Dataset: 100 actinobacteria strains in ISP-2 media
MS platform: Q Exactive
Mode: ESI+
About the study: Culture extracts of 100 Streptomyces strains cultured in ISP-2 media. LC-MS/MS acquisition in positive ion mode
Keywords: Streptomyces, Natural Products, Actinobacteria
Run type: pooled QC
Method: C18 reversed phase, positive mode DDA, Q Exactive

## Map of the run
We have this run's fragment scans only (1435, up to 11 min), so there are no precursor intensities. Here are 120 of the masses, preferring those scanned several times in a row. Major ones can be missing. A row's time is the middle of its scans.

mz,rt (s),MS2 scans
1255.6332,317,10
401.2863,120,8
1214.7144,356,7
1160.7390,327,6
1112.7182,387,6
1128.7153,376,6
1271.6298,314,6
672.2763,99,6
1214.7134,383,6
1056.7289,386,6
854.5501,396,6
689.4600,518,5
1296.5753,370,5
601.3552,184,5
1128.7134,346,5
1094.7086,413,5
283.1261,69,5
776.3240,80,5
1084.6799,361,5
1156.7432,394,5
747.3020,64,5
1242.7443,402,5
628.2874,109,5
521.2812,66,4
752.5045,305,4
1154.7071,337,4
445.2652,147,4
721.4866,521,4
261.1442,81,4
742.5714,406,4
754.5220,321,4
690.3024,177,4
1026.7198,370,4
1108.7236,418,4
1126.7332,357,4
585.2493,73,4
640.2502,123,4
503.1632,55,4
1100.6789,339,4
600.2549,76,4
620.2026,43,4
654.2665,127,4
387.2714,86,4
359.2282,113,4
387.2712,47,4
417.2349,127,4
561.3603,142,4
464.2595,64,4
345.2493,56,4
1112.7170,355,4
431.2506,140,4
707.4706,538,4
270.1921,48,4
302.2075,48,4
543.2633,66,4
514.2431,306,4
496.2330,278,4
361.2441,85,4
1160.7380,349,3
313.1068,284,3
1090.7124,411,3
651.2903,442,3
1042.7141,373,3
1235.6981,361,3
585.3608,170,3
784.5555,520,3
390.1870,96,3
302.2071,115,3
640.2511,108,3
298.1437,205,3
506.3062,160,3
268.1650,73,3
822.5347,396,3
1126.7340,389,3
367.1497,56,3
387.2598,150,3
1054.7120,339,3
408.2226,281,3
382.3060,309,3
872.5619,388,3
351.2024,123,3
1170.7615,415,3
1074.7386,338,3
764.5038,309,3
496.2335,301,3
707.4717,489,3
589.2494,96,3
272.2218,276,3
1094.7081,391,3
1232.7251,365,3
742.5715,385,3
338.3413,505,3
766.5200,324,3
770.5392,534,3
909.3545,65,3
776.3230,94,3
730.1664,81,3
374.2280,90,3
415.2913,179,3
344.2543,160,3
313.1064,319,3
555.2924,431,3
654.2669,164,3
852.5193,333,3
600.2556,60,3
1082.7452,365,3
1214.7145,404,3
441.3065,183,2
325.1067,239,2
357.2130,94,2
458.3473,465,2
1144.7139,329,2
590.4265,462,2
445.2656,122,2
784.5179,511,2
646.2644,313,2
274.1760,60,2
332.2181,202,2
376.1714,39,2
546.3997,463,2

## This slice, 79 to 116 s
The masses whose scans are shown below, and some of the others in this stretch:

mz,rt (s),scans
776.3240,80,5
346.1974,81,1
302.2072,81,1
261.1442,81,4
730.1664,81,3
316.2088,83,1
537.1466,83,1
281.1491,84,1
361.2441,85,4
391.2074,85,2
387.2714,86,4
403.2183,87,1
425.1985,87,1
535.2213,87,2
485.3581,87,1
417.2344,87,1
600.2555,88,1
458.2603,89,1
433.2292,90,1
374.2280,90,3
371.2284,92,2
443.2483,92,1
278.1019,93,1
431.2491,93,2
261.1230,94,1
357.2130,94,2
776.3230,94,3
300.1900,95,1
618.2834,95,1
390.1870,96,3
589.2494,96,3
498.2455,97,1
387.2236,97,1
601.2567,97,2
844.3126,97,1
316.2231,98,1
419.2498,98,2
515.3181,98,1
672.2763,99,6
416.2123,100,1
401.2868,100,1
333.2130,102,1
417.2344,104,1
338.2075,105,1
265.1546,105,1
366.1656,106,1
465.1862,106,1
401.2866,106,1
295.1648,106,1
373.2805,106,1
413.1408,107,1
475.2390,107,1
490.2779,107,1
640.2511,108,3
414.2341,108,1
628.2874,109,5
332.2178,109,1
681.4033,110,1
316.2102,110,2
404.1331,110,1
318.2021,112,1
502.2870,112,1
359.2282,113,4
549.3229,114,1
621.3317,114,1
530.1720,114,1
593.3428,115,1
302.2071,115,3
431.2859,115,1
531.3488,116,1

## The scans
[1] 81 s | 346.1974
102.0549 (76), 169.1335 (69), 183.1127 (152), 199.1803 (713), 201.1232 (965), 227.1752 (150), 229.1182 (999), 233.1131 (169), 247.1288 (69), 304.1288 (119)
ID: Ion C15H28N3O6+, likely [M+H]+ of C15H27N3O6; structure open. (p = 0.98).
Peak formulas, by exact mass:
  102.0549 C4H8NO2+
  169.1335 C9H17N2O+
  183.1127 C9H15N2O2+
  199.1803 C11H23N2O+
  201.1232 C9H17N2O3+
  227.1752 C12H23N2O2+
  229.1182 C10H17N2O4+
  233.1131 C9H17N2O5+
  247.1288 C10H19N2O5+
Structure candidates for C15H27N3O6 [M+H]+, most likely first:
  Glu-Val-Val, CC(C)C(NC(=O)C(NC(=O)C(N)CCC(=O)O)C(C)C)C(=O)O 0.10
  Val-Glu-Val, CC(C)C(N)C(=O)NC(CCC(=O)O)C(=O)NC(C(=O)O)C(C)C 0.05
  something else 0.85

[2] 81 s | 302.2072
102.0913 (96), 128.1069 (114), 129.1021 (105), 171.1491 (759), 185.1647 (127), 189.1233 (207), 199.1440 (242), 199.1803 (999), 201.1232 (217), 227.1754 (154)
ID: Tentative composition C14H28N3O4+. (p = 0.60).
Peak formulas, by exact mass:
  102.0913 C5H12NO+
  128.1069 C7H14NO+
  129.1021 C6H13N2O+
  171.1491 C9H19N2O+
  185.1647 C10H21N2O+
  189.1233 C8H17N2O3+
  199.1440 C10H19N2O2+
  199.1803 C11H23N2O+
  201.1232 C9H17N2O3+
  227.1754 C12H23N2O2+
Structure candidates for C14H27N3O4 [M+H]+, most likely first:
  Leu-Ile-Gly, CCC(C)C(NC(=O)C(N)CC(C)C)C(=O)NCC(=O)O 0.14
  something else 0.86

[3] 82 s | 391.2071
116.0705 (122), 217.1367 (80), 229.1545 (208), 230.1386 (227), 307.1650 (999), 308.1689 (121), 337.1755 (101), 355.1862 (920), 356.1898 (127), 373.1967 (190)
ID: Tentative composition C17H31N2O8+. (p = 0.76).
Peak formulas, by exact mass:
  116.0705 C5H10NO2+
  229.1545 C11H21N2O3+
  230.1386 C11H20NO4+
  307.1650 C16H23N2O4+
  337.1755 C17H25N2O5+
  355.1862 C17H27N2O6+
  373.1967 C17H29N2O7+

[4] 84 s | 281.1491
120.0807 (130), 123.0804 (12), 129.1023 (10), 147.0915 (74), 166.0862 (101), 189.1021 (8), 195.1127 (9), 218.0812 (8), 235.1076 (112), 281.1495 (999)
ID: Tentative composition C14H21N2O4+. (p = 0.69).
Peak formulas, by exact mass:
  120.0807 C8H10N+
  123.0804 C8H11O+
  129.1023 C6H13N2O+
  147.0915 C9H11N2+
  166.0862 C9H12NO2+
  189.1021 C11H13N2O+
  195.1127 C10H15N2O2+
  218.0812 C12H12NO3+
  235.1076 C12H15N2O3+
  281.1495 precursor

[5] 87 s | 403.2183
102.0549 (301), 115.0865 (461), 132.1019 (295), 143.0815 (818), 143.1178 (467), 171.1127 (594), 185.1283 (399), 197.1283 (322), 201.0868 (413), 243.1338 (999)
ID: Ion C17H31N4O7+, likely [M+H]+ of C17H30N4O7; structure open. (p = 0.96). Likely class: Polypeptides.
Peak formulas, by exact mass:
  102.0549 C4H8NO2+
  115.0865 C5H11N2O+
  132.1019 C6H14NO2+
  143.0815 C6H11N2O2+
  143.1178 C7H15N2O+
  171.1127 C8H15N2O2+
  185.1283 C9H17N2O2+
  197.1283 C10H17N2O2+
  201.0868 C8H13N2O4+
  243.1338 C11H19N2O4+

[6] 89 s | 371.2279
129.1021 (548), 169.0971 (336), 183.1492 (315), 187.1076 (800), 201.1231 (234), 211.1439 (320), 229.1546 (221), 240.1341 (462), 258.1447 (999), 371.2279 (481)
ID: Ion C17H31N4O5+, likely [M+H]+ of C17H30N4O5; structure open. (p = 0.93).
Peak formulas, by exact mass:
  129.1021 C6H13N2O+
  169.0971 C8H13N2O2+
  183.1492 C10H19N2O+
  187.1076 C8H15N2O3+
  201.1231 C9H17N2O3+
  211.1439 C11H19N2O2+
  229.1546 C11H21N2O3+
  240.1341 C11H18N3O3+
  258.1447 C11H20N3O4+
  371.2279 precursor

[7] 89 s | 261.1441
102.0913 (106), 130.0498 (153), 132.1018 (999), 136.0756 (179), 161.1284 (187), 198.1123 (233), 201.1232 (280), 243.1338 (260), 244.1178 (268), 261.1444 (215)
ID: Composition C11H21N2O5+; not identified further. (p = 1.00). Likely class: Carboxylic acids and derivatives.
Peak formulas, by exact mass:
  102.0913 C5H12NO+
  130.0498 C5H8NO3+
  132.1018 C6H14NO2+
  136.0756 C8H10NO+
  161.1284 C7H17N2O2+
  198.1123 C10H16NO3+
  201.1232 C9H17N2O3+
  243.1338 C11H19N2O4+
  244.1178 C11H18NO5+
  261.1444 precursor

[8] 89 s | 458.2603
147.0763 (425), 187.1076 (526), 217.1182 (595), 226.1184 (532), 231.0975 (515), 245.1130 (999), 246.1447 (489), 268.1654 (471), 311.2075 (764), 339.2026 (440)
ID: Composition C20H36N5O7+; not identified further. This ion alone may not settle the call. (p = 0.94).
Peak formulas, by exact mass:
  147.0763 C5H11N2O3+
  187.1076 C8H15N2O3+
  217.1182 C9H17N2O4+
  226.1184 C10H16N3O3+
  231.0975 C9H15N2O5+
  245.1130 C10H17N2O5+
  246.1447 C10H20N3O4+
  268.1654 C13H22N3O3+
  311.2075 C15H27N4O3+
  339.2026 C16H27N4O4+

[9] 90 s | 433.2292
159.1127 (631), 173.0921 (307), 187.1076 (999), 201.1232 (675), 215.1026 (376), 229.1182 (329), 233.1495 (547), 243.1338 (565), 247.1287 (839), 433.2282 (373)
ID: Ion C18H33N4O8+, likely [M+H]+ of C18H32N4O8; structure open. (p = 0.96).
Peak formulas, by exact mass:
  159.1127 C7H15N2O2+
  173.0921 C7H13N2O3+
  187.1076 C8H15N2O3+
  201.1232 C9H17N2O3+
  215.1026 C9H15N2O4+
  229.1182 C10H17N2O4+
  233.1495 C10H21N2O4+
  243.1338 C11H19N2O4+
  247.1287 C10H19N2O5+
  433.2282 precursor

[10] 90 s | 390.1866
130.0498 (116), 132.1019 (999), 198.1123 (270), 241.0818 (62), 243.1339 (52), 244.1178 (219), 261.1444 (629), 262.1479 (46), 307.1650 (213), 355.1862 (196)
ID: Ion C16H28N3O8+, likely [M+H]+ of C16H27N3O8; structure open. (p = 0.98). Likely class: Carboxylic acids and derivatives.
Peak formulas, by exact mass:
  130.0498 C5H8NO3+
  132.1019 C6H14NO2+
  198.1123 C10H16NO3+
  241.0818 C10H13N2O5+
  243.1339 C11H19N2O4+
  244.1178 C11H18NO5+
  261.1444 C11H21N2O5+

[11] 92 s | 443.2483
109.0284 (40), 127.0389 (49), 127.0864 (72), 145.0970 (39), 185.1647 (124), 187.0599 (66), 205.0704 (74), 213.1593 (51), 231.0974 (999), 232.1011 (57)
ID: Ion C20H35N4O7+, likely [M+H]+ of C20H34N4O7; structure open. (p = 0.96).
Peak formulas, by exact mass:
  109.0284 C6H5O2+
  127.0389 C6H7O3+
  127.0864 C6H11N2O+
  185.1647 C10H21N2O+
  187.0599 C8H11O5+
  205.0704 C8H13O6+
  213.1593 C11H21N2O2+
  231.0974 C9H15N2O5+

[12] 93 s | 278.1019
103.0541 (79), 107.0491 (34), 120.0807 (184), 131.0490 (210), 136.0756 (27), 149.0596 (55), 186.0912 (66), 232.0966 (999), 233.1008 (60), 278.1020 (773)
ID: Ion C14H16NO5+, likely [M+H]+ of C14H15NO5; structure open. (p = 0.84). Likely class: Carboxylic acids and derivatives.
Peak formulas, by exact mass:
  103.0541 C8H7+
  120.0807 C8H10N+
  131.0490 C9H7O+
  149.0596 C9H9O2+
  186.0912 C12H12NO+
  232.0966 C13H14NO3+
  278.1020 precursor
Structure candidates, most likely first:
  O=C(O)C1CCC(=O)N1C(Cc1ccccc1)C(=O)O as [M+H]+ (in silico) 0.17
  2-[[(1R)-1-carboxy-2-phenylethyl]amino]pentanedioic acid, O=C(O)CCC(NC(Cc1ccccc1)C(=O)O)C(=O)O as [M+H-H2O]+ 0.07
  O=C(O)C1CC(=O)N(C(Cc2ccccc2)C(=O)O)C1 as [M+H]+ 0.05
  CC(=CC(=O)O)C(=O)NC(Cc1ccccc1)C(=O)O as [M+H]+ 0.04
  something else 0.67

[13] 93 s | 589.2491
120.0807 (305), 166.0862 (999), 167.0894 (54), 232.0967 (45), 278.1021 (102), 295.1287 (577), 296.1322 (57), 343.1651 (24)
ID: Composition C28H37N4O10+; not identified further. (p = 1.00). Likely class: Carboxylic acids and derivatives.
Peak formulas, by exact mass:
  120.0807 C8H10N+
  166.0862 C9H12NO2+
  232.0967 C13H14NO3+
  278.1021 C14H16NO5+
  295.1287 C14H19N2O5+

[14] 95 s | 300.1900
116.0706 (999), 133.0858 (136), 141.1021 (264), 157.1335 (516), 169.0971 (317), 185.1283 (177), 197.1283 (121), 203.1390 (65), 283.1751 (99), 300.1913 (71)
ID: Ion C14H26N3O4+, likely [M+H]+ of C14H25N3O4; structure open. (p = 1.00). Likely class: Carboxylic acids and derivatives.
Peak formulas, by exact mass:
  116.0706 C5H10NO2+
  141.1021 C7H13N2O+
  157.1335 C8H17N2O+
  169.0971 C8H13N2O2+
  185.1283 C9H17N2O2+
  197.1283 C10H17N2O2+
  203.1390 C9H19N2O3+
  300.1913 precursor

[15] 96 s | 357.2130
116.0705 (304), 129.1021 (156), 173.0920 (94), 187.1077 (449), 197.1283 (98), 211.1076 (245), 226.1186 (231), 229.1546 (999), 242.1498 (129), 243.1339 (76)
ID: Ion C16H29N4O5+, likely [M+H]+ of C16H28N4O5; structure open. (p = 0.99).
Peak formulas, by exact mass:
  116.0705 C5H10NO2+
  129.1021 C6H13N2O+
  173.0920 C7H13N2O3+
  187.1077 C8H15N2O3+
  197.1283 C10H17N2O2+
  211.1076 C10H15N2O3+
  226.1186 C10H16N3O3+
  229.1546 C11H21N2O3+
  242.1498 C11H20N3O3+
  243.1339 C11H19N2O4+

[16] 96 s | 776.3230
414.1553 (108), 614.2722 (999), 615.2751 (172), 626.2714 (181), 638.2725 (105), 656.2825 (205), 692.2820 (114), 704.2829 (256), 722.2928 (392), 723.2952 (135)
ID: Losses from the precursor: 3 H2O to 722.2928, C6H10O5 to 614.2722.

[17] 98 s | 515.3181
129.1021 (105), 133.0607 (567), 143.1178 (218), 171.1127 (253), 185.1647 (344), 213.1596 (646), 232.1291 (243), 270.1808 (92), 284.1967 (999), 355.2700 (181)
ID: Ion C23H43N6O7+, likely [M+H]+ of C23H42N6O7; structure open. (p = 0.99). Likely class: Carboxylic acids and derivatives.
Peak formulas, by exact mass:
  129.1021 C6H13N2O+
  133.0607 C4H9N2O3+
  143.1178 C7H15N2O+
  171.1127 C8H15N2O2+
  185.1647 C10H21N2O+
  213.1596 C11H21N2O2+
  232.1291 C9H18N3O4+
  270.1808 C13H24N3O3+
  284.1967 C14H26N3O3+
  355.2700 C18H35N4O3+

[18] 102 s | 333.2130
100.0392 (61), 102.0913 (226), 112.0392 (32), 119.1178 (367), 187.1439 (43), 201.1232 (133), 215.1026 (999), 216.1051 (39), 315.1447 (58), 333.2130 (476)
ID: Ion C14H29N4O5+, likely [M+H]+ of C14H28N4O5; structure open. (p = 0.96).
Peak formulas, by exact mass:
  100.0392 C4H6NO2+
  102.0913 C5H12NO+
  119.1178 C5H15N2O+
  187.1439 C9H19N2O2+
  201.1232 C9H17N2O3+
  215.1026 C9H15N2O4+
  333.2130 precursor
Structure candidates for C14H28N4O5 [M+H]+, most likely first:
  NCCCCCN(O)C(=O)CCC(=O)NCCCCC[N+](=O)[O-] (in silico) 0.18
  something else 0.82

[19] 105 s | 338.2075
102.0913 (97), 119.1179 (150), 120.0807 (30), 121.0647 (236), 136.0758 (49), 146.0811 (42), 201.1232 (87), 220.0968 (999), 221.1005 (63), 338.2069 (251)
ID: Ion C17H28N3O4+, likely [M+H]+ of C17H27N3O4; structure open. (p = 0.92).
Peak formulas, by exact mass:
  102.0913 C5H12NO+
  119.1179 C5H15N2O+
  121.0647 C8H9O+
  136.0758 C8H10NO+
  146.0811 C6H12NO3+
  201.1232 C9H17N2O3+
  220.0968 C12H14NO3+
  338.2069 precursor
Structure candidates for C17H27N3O4 [M+H]+, most likely first:
  NCCCCCN(O)C(=O)CCC(=O)NCCc1ccc(O)cc1 (in silico) 0.18
  something else 0.82

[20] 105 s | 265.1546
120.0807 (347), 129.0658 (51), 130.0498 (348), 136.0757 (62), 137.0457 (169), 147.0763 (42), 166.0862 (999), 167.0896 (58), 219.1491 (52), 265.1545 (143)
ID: Ion C14H21N2O3+, likely [M+H]+ of C14H20N2O3; structure open. (p = 0.96). Likely class: Carboxylic acids and derivatives.
Peak formulas, by exact mass:
  120.0807 C8H10N+
  129.0658 C5H9N2O2+
  130.0498 C5H8NO3+
  136.0757 C8H10NO+
  147.0763 C5H11N2O3+
  166.0862 C9H12NO2+
  219.1491 C13H19N2O+
  265.1545 precursor

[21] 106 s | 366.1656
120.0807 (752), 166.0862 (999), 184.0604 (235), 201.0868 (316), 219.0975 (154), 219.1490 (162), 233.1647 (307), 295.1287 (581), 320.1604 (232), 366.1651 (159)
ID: Ion C17H24N3O6+, likely [M+H]+ of C17H23N3O6; structure open. (p = 1.00). Likely class: Carboxylic acids and derivatives.
Peak formulas, by exact mass:
  120.0807 C8H10N+
  166.0862 C9H12NO2+
  184.0604 C8H10NO4+
  201.0868 C8H13N2O4+
  219.0975 C8H15N2O5+
  219.1490 C13H19N2O+
  233.1647 C14H21N2O+
  295.1287 C14H19N2O5+
  320.1604 C16H22N3O4+
  366.1651 precursor
Structure candidates for C17H23N3O6 [M+H]+, most likely first:
  CC(N)C(=O)NC(CCC(=O)NC(Cc1ccccc1)C(=O)O)C(=O)O (in silico) 0.10
  Ala-Glu-Phe, CC(N)C(=O)NC(CCC(=O)O)C(=O)NC(Cc1ccccc1)C(=O)O 0.05
  something else 0.85

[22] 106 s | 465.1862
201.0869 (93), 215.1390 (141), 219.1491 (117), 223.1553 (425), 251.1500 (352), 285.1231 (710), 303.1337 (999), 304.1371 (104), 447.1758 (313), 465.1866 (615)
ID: Ion C22H29N2O9+, likely [M+H]+ of C22H28N2O9; structure open. (p = 0.91).
Peak formulas, by exact mass:
  201.0869 C8H13N2O4+
  215.1390 C10H19N2O3+
  219.1491 C13H19N2O+
  285.1231 C16H17N2O3+
  303.1337 C16H19N2O4+
  447.1758 C22H27N2O8+
  465.1866 precursor

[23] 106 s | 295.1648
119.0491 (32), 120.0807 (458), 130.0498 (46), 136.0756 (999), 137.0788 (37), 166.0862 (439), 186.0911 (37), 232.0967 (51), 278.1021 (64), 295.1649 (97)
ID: Tentative: H-Tyr-Leu-OH (C15H22N2O4, [M+H]+), CC(C)CC(NC(=O)C(N)Cc1ccc(O)cc1)C(=O)O, or a close isomer. Class: Organic acids and derivatives / Carboxylic acids and derivatives.
Peak formulas, by exact mass:
  119.0491 C8H7O+
  120.0807 C8H10N+
  136.0756 C8H10NO+
  166.0862 C9H12NO2+
  295.1649 precursor

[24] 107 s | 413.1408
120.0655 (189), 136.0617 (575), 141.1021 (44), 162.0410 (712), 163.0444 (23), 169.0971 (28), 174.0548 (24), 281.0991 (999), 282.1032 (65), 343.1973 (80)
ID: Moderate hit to N6-Threonylcarbamoyladenosine, CC(O)C(NC(=O)Nc1ncnc2c1ncn2C1OC(CO)C(O)C1O)C(=O)O; C15H20N6O8 as [M+H]+. The formula is firmer than the structure. Belongs to Purine nucleosides.
Peak formulas, by exact mass:
  120.0655 C4H10NO3+
  136.0617 C5H6N5+
  162.0410 C6H4N5O+
  281.0991 C10H13N6O4+

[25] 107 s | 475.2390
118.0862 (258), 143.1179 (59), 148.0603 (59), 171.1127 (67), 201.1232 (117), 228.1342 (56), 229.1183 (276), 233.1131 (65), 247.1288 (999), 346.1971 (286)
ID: Ion C20H35N4O9+, likely [M+H]+ of C20H34N4O9; structure open. (p = 0.96).
Peak formulas, by exact mass:
  118.0862 C5H12NO2+
  143.1179 C7H15N2O+
  148.0603 C5H10NO4+
  171.1127 C8H15N2O2+
  201.1232 C9H17N2O3+
  228.1342 C10H18N3O3+
  229.1183 C10H17N2O4+
  233.1131 C9H17N2O5+
  247.1288 C10H19N2O5+
  346.1971 C15H28N3O6+

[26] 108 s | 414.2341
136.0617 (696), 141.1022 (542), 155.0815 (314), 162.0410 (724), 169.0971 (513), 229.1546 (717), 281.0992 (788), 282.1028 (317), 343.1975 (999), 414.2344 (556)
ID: Tentative composition C18H32N5O6+. (p = 0.88).
Peak formulas, by exact mass:
  136.0617 C5H6N5+
  141.1022 C7H13N2O+
  155.0815 C7H11N2O2+
  162.0410 C6H4N5O+
  169.0971 C8H13N2O2+
  229.1546 C11H21N2O3+
  343.1975 C15H27N4O5+
  414.2344 precursor

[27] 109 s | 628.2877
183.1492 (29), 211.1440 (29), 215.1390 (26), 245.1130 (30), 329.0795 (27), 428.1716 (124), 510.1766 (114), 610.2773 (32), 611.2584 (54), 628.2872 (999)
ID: Losses from the precursor: H2O to 610.2773. Ranked ion formulas (unconfirmed): C32H42N3O10+, score 0.19.

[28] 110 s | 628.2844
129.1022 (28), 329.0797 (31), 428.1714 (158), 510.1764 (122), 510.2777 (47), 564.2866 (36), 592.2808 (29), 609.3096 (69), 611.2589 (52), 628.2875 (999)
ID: Losses from the precursor: NH3 to 611.2589. Low-mass fragments fit 129.1022 C6H13N2O+.

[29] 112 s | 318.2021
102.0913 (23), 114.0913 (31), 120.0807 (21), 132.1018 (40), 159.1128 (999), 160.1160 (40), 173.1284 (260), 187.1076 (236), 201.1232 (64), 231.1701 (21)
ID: Ion C14H28N3O5+, likely [M+H]+ of C14H27N3O5; structure open. (p = 1.00). Likely class: Carboxylic acids and derivatives.
Peak formulas, by exact mass:
  159.1128 C7H15N2O2+
  173.1284 C8H17N2O2+
  187.1076 C8H15N2O3+
  201.1232 C9H17N2O3+
Structure candidates for C14H27N3O5 [M+H]+, most likely first:
  Ser-Val-Leu, CC(C)CC(NC(=O)C(NC(=O)C(N)CO)C(C)C)C(=O)O 0.25
  Ser-Val-Ile, CCC(C)C(NC(=O)C(NC(=O)C(N)CO)C(C)C)C(=O)O 0.12
  something else 0.63

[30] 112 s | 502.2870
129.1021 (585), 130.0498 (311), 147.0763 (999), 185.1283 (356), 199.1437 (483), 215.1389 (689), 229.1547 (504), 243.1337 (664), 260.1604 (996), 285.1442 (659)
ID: Composition C22H40N5O8+; not identified further. (p = 0.99).
Peak formulas, by exact mass:
  129.1021 C6H13N2O+
  130.0498 C5H8NO3+
  147.0763 C5H11N2O3+
  185.1283 C9H17N2O2+
  199.1437 C10H19N2O2+
  215.1389 C10H19N2O3+
  229.1547 C11H21N2O3+
  243.1337 C11H19N2O4+
  260.1604 C11H22N3O4+
  285.1442 C13H21N2O5+

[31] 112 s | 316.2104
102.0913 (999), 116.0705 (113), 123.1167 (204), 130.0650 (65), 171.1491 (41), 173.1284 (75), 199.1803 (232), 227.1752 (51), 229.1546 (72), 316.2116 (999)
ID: Ion C16H30NO5+, likely [M+H]+ of C16H29NO5; structure open. This scan alone may not settle the call. (p = 0.74).
Peak formulas, by exact mass:
  102.0913 C5H12NO+
  116.0705 C5H10NO2+
  123.1167 C9H15+
  130.0650 C9H8N+
  316.2116 precursor

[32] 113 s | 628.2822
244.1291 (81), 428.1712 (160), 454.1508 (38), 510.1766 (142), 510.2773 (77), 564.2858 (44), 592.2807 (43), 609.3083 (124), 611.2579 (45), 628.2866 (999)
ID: No confident match or formula.

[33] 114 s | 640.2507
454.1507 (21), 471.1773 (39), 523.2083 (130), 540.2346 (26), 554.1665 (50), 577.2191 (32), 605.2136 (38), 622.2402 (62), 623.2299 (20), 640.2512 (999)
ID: Losses from the precursor: H2O to 622.2402, H2O + NH3 to 605.2136. Ranked ion formulas (unconfirmed): C32H38N3O11+, score 0.09.

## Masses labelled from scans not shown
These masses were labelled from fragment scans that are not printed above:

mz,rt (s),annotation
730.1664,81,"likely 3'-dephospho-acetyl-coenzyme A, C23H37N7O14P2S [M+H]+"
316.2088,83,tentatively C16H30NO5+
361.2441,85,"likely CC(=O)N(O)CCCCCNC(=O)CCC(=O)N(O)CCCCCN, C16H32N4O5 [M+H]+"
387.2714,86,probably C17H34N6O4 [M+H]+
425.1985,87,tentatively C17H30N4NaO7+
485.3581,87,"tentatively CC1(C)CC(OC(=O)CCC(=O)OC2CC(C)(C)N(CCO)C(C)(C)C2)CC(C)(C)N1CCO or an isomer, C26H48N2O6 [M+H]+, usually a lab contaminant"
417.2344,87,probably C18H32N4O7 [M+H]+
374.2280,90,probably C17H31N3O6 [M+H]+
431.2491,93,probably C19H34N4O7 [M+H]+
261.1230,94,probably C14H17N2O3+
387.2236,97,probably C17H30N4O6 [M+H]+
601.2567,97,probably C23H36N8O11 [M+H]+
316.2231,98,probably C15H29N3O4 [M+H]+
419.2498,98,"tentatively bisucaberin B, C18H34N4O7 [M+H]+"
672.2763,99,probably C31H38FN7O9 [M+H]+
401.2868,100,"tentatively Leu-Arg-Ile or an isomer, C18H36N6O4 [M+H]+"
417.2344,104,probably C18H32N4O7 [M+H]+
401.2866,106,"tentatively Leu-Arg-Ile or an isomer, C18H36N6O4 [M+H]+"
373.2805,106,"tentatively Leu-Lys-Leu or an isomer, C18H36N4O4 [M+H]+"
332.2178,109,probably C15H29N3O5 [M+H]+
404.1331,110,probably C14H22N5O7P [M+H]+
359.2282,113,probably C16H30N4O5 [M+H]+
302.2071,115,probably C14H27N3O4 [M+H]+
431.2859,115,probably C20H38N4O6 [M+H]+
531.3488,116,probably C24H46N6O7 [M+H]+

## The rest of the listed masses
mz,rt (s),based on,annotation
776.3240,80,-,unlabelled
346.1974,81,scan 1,probably C15H27N3O6 [M+H]+
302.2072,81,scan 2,tentatively C14H28N3O4+
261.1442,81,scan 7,C11H21N2O5+
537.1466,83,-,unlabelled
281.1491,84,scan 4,tentatively C14H21N2O4+
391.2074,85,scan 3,tentatively C17H31N2O8+
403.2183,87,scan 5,probably C17H30N4O7 [M+H]+
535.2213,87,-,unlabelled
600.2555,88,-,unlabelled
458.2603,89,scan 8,probably C20H36N5O7+
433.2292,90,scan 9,probably C18H32N4O8 [M+H]+
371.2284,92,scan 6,probably C17H30N4O5 [M+H]+
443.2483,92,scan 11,probably C20H34N4O7 [M+H]+
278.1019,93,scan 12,probably C14H15NO5 [M+H]+
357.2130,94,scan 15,probably C16H28N4O5 [M+H]+
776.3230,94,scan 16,unlabelled
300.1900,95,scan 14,probably C14H25N3O4 [M+H]+
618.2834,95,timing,probably [M+NH4]+ of the molecule that gives 601.2567 (C23H36N8O11)
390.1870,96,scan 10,probably C16H27N3O8 [M+H]+
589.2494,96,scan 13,C28H37N4O10+
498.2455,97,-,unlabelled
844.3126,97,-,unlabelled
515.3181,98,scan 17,probably C23H42N6O7 [M+H]+
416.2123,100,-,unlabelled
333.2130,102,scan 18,probably C14H28N4O5 [M+H]+
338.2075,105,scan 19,probably C17H27N3O4 [M+H]+
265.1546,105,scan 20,probably C14H20N2O3 [M+H]+
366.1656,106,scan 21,probably C17H23N3O6 [M+H]+
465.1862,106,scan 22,probably C22H28N2O9 [M+H]+
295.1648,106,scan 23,"tentatively H-Tyr-Leu-OH or an isomer, C15H22N2O4 [M+H]+"
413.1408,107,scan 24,"tentatively N6-Threonylcarbamoyladenosine or an isomer, C15H20N6O8 [M+H]+"
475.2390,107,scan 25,probably C20H34N4O9 [M+H]+
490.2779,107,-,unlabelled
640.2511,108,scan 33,unlabelled
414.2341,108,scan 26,tentatively C18H32N5O6+
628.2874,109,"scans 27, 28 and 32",unlabelled
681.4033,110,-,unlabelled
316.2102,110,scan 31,probably C16H29NO5 [M+H]+
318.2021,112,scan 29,probably C14H27N3O5 [M+H]+
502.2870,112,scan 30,C22H40N5O8+
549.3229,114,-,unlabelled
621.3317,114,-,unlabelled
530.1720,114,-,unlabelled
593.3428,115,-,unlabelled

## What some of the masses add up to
- At 97 s, 2 masses probably come from one molecule, C23H36N8O11: 601.2567 [M+H]+ and 618.2834 [M+NH4]+.